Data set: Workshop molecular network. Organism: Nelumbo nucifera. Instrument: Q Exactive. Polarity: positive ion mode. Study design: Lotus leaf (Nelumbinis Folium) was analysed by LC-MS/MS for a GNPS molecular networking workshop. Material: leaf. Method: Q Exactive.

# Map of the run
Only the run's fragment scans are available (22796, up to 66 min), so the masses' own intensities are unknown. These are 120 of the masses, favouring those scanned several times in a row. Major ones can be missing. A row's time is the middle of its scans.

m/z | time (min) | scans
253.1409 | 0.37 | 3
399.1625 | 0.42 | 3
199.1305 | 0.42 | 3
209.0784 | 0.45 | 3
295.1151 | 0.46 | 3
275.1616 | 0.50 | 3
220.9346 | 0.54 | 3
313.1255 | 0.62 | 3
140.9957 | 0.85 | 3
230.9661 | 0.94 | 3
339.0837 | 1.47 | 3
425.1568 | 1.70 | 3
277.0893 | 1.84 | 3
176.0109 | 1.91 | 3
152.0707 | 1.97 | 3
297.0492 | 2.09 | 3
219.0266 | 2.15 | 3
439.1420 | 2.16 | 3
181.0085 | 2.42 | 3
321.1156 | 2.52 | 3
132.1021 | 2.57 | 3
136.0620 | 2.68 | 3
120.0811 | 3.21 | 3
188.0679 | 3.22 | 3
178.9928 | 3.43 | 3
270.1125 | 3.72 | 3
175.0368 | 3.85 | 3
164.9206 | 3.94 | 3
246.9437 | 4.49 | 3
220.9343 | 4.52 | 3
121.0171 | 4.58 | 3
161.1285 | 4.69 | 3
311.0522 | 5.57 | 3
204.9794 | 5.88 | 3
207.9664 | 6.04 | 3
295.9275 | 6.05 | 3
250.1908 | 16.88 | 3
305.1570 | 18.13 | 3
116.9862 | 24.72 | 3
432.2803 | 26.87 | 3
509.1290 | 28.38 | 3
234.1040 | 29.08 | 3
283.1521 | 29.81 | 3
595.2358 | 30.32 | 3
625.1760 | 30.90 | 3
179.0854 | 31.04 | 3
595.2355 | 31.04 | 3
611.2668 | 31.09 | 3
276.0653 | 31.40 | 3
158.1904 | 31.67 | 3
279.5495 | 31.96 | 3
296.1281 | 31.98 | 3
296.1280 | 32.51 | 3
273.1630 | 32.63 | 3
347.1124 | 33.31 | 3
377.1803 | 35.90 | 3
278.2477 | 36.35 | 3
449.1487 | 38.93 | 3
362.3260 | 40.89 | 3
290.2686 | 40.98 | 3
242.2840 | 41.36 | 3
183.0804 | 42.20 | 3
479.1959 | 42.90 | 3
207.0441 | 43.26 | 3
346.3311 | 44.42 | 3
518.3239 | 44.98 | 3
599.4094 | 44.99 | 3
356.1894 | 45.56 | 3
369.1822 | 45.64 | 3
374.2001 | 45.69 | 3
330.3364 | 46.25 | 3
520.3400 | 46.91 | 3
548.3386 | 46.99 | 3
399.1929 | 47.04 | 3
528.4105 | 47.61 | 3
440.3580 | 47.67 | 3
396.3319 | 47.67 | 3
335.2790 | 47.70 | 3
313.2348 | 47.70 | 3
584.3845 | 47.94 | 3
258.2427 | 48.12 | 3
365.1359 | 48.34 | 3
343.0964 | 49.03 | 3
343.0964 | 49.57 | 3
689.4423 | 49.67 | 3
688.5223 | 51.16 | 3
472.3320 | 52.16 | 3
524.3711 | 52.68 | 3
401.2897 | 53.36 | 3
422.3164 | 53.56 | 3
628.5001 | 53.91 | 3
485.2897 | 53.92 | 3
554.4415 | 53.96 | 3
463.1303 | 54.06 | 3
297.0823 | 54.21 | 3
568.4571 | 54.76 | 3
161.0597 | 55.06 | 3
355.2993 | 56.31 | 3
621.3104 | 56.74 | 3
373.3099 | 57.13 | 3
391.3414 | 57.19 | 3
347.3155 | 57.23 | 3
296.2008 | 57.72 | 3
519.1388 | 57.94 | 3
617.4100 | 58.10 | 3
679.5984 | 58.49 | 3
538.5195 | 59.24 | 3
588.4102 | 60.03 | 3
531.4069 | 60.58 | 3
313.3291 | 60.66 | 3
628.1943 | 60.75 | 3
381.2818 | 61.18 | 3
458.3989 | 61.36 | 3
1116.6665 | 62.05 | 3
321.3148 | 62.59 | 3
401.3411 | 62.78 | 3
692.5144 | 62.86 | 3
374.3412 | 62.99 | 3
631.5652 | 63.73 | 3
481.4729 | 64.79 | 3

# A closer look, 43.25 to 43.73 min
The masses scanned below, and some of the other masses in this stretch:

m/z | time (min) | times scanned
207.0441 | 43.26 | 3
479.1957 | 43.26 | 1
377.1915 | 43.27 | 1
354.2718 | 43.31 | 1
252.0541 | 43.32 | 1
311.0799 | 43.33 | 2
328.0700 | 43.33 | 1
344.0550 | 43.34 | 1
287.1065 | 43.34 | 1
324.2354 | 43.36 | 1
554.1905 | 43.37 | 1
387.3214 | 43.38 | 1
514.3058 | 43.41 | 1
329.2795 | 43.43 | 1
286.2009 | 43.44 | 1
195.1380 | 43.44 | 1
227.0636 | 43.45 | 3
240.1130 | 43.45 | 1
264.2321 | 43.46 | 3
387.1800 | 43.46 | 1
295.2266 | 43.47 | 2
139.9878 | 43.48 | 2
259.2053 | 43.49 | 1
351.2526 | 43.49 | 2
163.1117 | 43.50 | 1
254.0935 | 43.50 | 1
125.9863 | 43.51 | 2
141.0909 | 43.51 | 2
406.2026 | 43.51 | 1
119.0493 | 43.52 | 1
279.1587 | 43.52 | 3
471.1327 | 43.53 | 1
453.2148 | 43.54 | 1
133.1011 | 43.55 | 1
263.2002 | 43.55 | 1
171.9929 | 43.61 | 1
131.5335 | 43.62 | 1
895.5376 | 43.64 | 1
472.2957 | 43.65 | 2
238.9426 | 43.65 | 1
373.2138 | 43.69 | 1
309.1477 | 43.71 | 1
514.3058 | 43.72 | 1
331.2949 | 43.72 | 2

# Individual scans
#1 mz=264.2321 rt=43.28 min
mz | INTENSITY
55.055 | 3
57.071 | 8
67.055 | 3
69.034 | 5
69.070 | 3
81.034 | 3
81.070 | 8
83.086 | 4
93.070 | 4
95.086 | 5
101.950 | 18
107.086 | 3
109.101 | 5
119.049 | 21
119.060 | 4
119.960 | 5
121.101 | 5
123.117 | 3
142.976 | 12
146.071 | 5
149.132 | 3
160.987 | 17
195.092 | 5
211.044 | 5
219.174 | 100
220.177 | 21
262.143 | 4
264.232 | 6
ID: Composition C17H30NO+; not identified further. Likely class: Benzene and substituted derivatives.
Peak formulas, by exact mass: 264.232: precursor; 219.174: C15H23O+ loss of C2H7N; 121.101: C9H13+; 119.049: C8H7O+; 109.101: C8H13+; 95.086: C7H11+; 93.070: C7H9+; 81.070: C6H9+; 69.034: C4H5O+; 57.071: C4H9+

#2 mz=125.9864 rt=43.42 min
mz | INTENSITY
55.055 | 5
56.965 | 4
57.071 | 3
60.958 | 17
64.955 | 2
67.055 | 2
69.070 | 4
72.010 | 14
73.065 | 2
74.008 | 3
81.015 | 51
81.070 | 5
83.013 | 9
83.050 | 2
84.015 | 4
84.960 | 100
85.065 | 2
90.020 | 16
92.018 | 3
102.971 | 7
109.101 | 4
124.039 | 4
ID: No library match. No formula scored well.

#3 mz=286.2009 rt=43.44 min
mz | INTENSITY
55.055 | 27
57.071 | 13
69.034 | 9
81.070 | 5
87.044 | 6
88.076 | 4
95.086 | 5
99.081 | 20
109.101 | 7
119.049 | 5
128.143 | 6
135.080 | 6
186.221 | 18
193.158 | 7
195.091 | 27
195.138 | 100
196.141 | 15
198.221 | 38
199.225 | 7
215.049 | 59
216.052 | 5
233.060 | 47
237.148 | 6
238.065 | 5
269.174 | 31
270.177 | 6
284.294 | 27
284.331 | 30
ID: Composition C15H28NO4+; not identified further.
Peak formulas, by exact mass: 269.174: C15H25O4+ loss of NH3; 237.148: C14H21O3+; 198.221: C13H28N+ loss of C2O4; 195.138: C12H19O2+ loss of C3H9NO2; 193.158: C13H21O+ loss of C2H7NO3; 186.221: C12H28N+ loss of C3O4; 135.080: C9H11O+; 119.049: C8H7O+; 109.101: C8H13+; 99.081: C6H11O+; 95.086: C7H11+; 87.044: C4H7O2+; 81.070: C6H9+; 69.034: C4H5O+; 57.071: C4H9+; 55.055: C4H7+

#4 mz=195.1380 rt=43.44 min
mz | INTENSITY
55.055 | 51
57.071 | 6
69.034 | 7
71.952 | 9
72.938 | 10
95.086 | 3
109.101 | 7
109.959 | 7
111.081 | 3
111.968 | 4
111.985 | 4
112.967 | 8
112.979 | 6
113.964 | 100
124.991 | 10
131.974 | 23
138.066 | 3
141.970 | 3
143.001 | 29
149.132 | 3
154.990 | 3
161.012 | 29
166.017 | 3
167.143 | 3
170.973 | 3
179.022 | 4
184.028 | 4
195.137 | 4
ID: Ion formula probably C12H19O2+. Much of the strong signal is not assigned to this ion.

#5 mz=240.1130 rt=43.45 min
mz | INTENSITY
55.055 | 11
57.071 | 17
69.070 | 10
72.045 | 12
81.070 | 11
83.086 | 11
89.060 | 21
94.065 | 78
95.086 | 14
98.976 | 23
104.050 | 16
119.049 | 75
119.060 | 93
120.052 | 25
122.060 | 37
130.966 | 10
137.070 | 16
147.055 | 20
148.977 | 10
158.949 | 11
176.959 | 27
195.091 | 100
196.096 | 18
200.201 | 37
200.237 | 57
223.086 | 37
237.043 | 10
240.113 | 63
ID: C14H14N3O+; most likely C14H13N3O as [M+H]+. No structure assigned.
Peak formulas, by exact mass: 240.113: precursor; 223.086: C14H11N2O+ loss of NH3; 195.091: C13H11N2+ loss of CH3NO; 147.055: C8H7N2O+ loss of C6H7N; 137.070: C7H9N2O+; 122.060: C7H8NO+; 119.060: C7H7N2+; 119.049: C8H7O+; 104.050: C7H6N+; 94.065: C6H8N+; 81.070: C6H9+; 72.045: C3H6NO+; 69.070: C5H9+; 57.071: C4H9+; 55.055: C4H7+

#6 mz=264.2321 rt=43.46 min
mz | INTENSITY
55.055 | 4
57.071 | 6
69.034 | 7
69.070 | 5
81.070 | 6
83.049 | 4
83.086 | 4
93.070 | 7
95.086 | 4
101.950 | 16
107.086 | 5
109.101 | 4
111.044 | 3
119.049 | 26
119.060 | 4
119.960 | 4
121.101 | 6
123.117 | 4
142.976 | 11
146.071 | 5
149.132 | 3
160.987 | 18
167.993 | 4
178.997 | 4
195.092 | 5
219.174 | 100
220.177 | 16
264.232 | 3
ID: Composition C17H30NO+; not identified further.
Peak formulas, by exact mass: 264.232: precursor; 219.174: C15H23O+ loss of C2H7N; 121.101: C9H13+; 119.049: C8H7O+; 107.086: C8H11+; 93.070: C7H9+; 83.049: C5H7O+; 81.070: C6H9+; 69.070: C5H9+; 69.034: C4H5O+; 57.071: C4H9+

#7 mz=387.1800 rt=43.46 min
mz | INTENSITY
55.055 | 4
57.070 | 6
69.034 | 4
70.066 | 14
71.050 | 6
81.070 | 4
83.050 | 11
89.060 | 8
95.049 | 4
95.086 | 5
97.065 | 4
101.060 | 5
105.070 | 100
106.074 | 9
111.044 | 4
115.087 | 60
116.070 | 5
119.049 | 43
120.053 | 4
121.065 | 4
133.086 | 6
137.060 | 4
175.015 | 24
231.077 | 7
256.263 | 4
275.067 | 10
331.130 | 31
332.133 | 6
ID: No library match. No formula scored well. By mass alone: 133.086 C6H13O3+, 116.070 C5H10NO2+, 115.087 C5H11N2O+, 105.070 C8H9+, 101.060 C5H9O2+, 89.060 C4H9O2+, 83.050 C5H7O+, 71.050 C4H7O+, 70.066 C4H8N+, 57.070 C4H9+.

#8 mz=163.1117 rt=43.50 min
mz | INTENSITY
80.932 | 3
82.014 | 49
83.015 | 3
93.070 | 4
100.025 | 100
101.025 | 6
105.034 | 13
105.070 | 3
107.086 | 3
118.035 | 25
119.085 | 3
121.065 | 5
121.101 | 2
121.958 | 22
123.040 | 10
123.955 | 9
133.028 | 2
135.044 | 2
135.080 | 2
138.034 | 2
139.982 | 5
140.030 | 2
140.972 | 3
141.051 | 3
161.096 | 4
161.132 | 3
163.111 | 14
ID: Ion formula probably C11H15O+. The call may need more than this one scan. Much of the strong signal is not assigned to this ion.

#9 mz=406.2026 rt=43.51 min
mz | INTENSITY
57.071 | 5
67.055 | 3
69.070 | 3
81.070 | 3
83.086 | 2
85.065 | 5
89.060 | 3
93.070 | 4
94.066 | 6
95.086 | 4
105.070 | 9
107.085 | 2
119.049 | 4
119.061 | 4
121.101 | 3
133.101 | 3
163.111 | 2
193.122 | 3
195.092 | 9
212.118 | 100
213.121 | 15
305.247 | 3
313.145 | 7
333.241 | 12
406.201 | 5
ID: Composition C26H24N5+; not identified further. Likely class: Benzene and substituted derivatives.
Peak formulas, by exact mass: 406.201: precursor; 313.145: C20H17N4+ loss of C6H7N; 212.118: C13H14N3+; 195.092: C13H11N2+; 119.061: C7H7N2+; 105.070: C8H9+; 94.066: C6H8N+; 57.071: C4H9+

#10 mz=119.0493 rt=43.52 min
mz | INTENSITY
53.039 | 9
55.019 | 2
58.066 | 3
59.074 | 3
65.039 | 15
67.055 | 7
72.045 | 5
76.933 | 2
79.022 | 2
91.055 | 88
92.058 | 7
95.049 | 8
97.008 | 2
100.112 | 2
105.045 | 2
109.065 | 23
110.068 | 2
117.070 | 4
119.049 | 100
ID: Composition C8H7O+; not identified further. Possibly formed in the source.
Peak formulas, by exact mass: 119.049: precursor; 91.055: C7H7+ loss of CO; 65.039: C5H5+ loss of C3H2O; 53.039: C4H5+ loss of C4H2O

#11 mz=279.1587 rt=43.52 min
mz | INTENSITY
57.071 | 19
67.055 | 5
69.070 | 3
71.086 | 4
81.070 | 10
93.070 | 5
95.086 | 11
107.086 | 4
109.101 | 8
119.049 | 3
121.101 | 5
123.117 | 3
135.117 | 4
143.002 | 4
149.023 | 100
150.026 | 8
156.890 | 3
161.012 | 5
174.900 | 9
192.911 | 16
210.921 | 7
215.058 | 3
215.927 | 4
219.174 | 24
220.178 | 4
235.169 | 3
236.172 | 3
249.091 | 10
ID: C16H23O4+; most likely C16H22O4 as [M+H]+. No structure assigned. Likely class: Benzene and substituted derivatives.
Structure candidates for C16H22O4 [M+H]+, most likely first: Dibutyl phthalate, CCCCOC(=O)c1ccccc1C(=O)OCCCC: 18%; Diisobutyl phthalate, CC(C)COC(=O)c1ccccc1C(=O)OCC(C)C: 6%; MEHP, CCCCC(CC)COC(=O)c1ccccc1C(=O)O: 3%; something else: 73%
Peak formulas, by exact mass: 149.023: C8H5O3+; 135.117: C10H15+; 121.101: C9H13+; 109.101: C8H13+; 107.086: C8H11+; 95.086: C7H11+; 93.070: C7H9+; 81.070: C6H9+; 67.055: C5H7+; 57.071: C4H9+

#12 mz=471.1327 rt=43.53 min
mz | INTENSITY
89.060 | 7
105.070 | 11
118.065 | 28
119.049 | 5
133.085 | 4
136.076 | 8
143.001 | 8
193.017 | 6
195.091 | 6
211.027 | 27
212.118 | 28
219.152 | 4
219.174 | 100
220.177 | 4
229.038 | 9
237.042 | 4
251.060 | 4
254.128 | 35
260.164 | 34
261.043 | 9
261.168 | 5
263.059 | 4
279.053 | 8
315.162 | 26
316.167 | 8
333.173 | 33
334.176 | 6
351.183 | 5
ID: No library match. No formula scored well. By mass alone: 136.076 C8H10NO+, 118.065 C8H8N+, 105.070 C8H9+, 89.060 C4H9O2+.

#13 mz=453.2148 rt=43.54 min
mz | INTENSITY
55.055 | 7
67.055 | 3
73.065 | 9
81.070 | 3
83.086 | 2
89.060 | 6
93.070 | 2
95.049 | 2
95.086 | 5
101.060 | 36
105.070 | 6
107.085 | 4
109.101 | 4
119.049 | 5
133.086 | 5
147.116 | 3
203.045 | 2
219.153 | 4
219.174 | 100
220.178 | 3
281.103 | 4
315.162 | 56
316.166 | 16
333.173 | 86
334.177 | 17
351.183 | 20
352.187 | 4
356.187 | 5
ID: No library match. No formula scored well. By mass alone: 105.070 C8H9+, 101.060 C5H9O2+, 89.060 C4H9O2+, 73.065 C4H9O+.

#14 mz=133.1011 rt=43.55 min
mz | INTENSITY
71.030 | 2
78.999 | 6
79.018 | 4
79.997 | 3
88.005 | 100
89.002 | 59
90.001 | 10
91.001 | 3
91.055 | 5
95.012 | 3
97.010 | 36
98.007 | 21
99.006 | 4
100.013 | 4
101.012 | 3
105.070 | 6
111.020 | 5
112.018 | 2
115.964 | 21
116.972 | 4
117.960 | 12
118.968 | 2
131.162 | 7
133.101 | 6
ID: Ion formula probably C10H13+. Possibly formed in the source. Much of the strong signal is not assigned to this ion.

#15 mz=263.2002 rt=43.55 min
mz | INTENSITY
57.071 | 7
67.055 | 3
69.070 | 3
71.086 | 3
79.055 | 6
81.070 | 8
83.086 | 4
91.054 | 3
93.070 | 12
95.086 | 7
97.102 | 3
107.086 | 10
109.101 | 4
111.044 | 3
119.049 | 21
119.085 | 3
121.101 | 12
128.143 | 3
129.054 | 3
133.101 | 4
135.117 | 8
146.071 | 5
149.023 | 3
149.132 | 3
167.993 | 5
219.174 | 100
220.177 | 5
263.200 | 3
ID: Ion formula probably C17H27O2+. The call may need more than this one scan.
Peak formulas, by exact mass: 263.200: precursor; 219.174: C15H23O+ loss of C2H4O; 135.117: C10H15+; 133.101: C10H13+; 121.101: C9H13+; 119.049: C8H7O+; 107.086: C8H11+; 95.086: C7H11+; 93.070: C7H9+; 81.070: C6H9+; 79.055: C6H7+; 57.071: C4H9+

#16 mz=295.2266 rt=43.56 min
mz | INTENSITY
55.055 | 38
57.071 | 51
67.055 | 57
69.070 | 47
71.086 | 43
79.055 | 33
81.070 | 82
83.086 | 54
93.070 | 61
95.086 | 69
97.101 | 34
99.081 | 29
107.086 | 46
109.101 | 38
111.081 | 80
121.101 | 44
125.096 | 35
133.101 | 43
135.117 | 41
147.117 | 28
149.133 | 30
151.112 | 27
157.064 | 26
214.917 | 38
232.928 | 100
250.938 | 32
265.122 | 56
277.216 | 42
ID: Composition C18H31O3+; not identified further.
Peak formulas, by exact mass: 277.216: C18H29O2+ loss of H2O; 151.112: C10H15O+; 149.133: C11H17+; 147.117: C11H15+; 135.117: C10H15+; 133.101: C10H13+; 125.096: C8H13O+; 121.101: C9H13+; 111.081: C7H11O+; 109.101: C8H13+; 107.086: C8H11+; 99.081: C6H11O+; 97.101: C7H13+; 95.086: C7H11+; 93.070: C7H9+; 83.086: C6H11+; 81.070: C6H9+; 79.055: C6H7+; 71.086: C5H11+; 69.070: C5H9+; 67.055: C5H7+; 57.071: C4H9+; 55.055: C4H7+

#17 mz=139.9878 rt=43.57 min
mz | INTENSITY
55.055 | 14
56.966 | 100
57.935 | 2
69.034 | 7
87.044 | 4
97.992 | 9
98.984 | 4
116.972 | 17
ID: Likely inorganic or metal-containing ion.

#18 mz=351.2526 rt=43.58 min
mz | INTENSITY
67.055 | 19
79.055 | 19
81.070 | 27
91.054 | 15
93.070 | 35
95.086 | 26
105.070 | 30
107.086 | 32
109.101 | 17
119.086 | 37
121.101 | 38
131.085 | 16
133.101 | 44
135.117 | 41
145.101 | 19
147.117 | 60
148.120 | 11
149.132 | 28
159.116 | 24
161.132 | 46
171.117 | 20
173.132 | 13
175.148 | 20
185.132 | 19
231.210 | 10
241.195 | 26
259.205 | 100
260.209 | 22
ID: C21H35O4+; most likely C21H34O4 as [M+H]+. No structure assigned.
Peak formulas, by exact mass: 259.205: C18H27O+ loss of C3H8O3; 241.195: C18H25+; 231.210: C17H27+; 185.132: C14H17+; 175.148: C13H19+; 173.132: C13H17+; 171.117: C13H15+; 161.132: C12H17+; 159.116: C12H15+; 149.132: C11H17+; 147.117: C11H15+; 145.101: C11H13+; 135.117: C10H15+; 133.101: C10H13+; 131.085: C10H11+; 121.101: C9H13+; 119.086: C9H11+; 109.101: C8H13+; 107.086: C8H11+; 105.070: C8H9+; 95.086: C7H11+; 93.070: C7H9+; 91.054: C7H7+; 81.070: C6H9+; 79.055: C6H7+; 67.055: C5H7+

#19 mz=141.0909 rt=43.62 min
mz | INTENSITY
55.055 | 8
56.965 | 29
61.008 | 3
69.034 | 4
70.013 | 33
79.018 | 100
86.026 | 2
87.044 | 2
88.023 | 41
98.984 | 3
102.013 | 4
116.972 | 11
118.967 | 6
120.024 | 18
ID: C8H13O2+; most likely C8H12O2 as [M+H]+. No structure assigned. Much of the strong signal is not assigned to this ion.

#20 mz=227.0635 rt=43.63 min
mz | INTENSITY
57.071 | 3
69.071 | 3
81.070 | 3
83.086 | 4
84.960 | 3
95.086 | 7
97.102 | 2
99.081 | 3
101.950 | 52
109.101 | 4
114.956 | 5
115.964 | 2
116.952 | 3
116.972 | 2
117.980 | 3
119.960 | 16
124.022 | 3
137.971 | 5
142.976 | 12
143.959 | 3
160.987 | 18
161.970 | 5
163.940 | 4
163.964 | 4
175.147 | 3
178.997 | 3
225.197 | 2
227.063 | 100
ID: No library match. No formula scored well.

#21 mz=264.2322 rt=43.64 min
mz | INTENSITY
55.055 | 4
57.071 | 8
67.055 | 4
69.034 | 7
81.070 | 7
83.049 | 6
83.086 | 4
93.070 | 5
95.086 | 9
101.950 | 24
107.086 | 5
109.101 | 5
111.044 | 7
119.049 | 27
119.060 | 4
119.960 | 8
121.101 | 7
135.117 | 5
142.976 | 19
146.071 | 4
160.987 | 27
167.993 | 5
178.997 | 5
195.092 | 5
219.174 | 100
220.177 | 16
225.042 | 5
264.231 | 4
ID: Composition C17H30NO+; not identified further.
Peak formulas, by exact mass: 264.231: precursor; 219.174: C15H23O+ loss of C2H7N; 135.117: C10H15+; 121.101: C9H13+; 119.049: C8H7O+; 109.101: C8H13+; 107.086: C8H11+; 95.086: C7H11+; 93.070: C7H9+; 83.049: C5H7O+; 81.070: C6H9+; 69.034: C4H5O+; 67.055: C5H7+; 57.071: C4H9+

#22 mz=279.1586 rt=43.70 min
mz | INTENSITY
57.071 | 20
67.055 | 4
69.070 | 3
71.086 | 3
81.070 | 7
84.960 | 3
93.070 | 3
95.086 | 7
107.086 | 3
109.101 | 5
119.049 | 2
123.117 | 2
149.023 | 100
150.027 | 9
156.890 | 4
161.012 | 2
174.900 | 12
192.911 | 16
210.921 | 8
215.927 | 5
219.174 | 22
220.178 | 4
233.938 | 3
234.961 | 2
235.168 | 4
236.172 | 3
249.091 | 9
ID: C16H23O4+; most likely C16H22O4 as [M+H]+. No structure assigned. Likely class: Benzene and substituted derivatives.
Structure candidates for C16H22O4 [M+H]+, most likely first: Dibutyl phthalate, CCCCOC(=O)c1ccccc1C(=O)OCCCC: 18%; Diisobutyl phthalate, CC(C)COC(=O)c1ccccc1C(=O)OCC(C)C: 6%; MEHP, CCCCC(CC)COC(=O)c1ccccc1C(=O)O: 3%; something else: 73%
Peak formulas, by exact mass: 149.023: C8H5O3+; 109.101: C8H13+; 95.086: C7H11+; 81.070: C6H9+; 57.071: C4H9+

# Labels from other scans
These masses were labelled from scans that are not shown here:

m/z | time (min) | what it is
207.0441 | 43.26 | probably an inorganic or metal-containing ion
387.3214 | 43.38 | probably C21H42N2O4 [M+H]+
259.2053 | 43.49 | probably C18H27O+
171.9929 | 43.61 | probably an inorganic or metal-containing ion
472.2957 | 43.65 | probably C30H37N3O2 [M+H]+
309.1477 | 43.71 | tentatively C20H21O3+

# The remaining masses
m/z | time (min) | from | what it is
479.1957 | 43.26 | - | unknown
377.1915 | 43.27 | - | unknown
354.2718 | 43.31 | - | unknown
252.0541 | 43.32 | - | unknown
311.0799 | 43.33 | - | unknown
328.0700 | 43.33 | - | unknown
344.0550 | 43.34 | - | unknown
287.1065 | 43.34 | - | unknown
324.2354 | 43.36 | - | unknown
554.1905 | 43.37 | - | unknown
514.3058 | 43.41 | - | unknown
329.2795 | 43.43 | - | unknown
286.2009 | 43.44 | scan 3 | C15H28NO4+
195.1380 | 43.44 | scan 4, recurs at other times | tentatively C12H19O2+ (the spectrum may be mixed) (perhaps background, or a peak's tail)
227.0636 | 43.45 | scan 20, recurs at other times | unknown (perhaps background, or a peak's tail)
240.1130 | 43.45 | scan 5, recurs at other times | probably C14H13N3O [M+H]+ (perhaps background, or a peak's tail)
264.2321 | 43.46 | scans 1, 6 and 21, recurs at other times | C17H30NO+ (perhaps background, or a peak's tail)
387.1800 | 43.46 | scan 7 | unknown
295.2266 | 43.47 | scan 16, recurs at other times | C18H31O3+ (perhaps background, or a peak's tail)
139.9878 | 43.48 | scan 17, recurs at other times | probably an inorganic or metal-containing ion (perhaps background, or a peak's tail)
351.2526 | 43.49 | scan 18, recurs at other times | probably C21H34O4 [M+H]+ (perhaps background, or a peak's tail)
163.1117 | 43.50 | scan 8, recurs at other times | tentatively C11H15O+ (the spectrum may be mixed) (perhaps background, or a peak's tail)
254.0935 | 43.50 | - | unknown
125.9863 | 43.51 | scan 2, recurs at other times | unknown (perhaps background, or a peak's tail)
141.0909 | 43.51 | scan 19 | probably C8H12O2 [M+H]+ (the spectrum may be mixed)
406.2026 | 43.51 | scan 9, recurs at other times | C26H24N5+ (perhaps background, or a peak's tail)
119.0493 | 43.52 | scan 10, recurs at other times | C8H7O+ (perhaps background, or a peak's tail)
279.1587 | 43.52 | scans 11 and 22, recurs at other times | probably C16H22O4 [M+H]+ (perhaps background, or a peak's tail)
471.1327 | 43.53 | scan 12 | unknown
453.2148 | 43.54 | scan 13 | unknown
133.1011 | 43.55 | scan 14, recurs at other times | tentatively C10H13+ (the spectrum may be mixed) (perhaps background, or a peak's tail)
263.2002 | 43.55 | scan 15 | tentatively C17H27O2+
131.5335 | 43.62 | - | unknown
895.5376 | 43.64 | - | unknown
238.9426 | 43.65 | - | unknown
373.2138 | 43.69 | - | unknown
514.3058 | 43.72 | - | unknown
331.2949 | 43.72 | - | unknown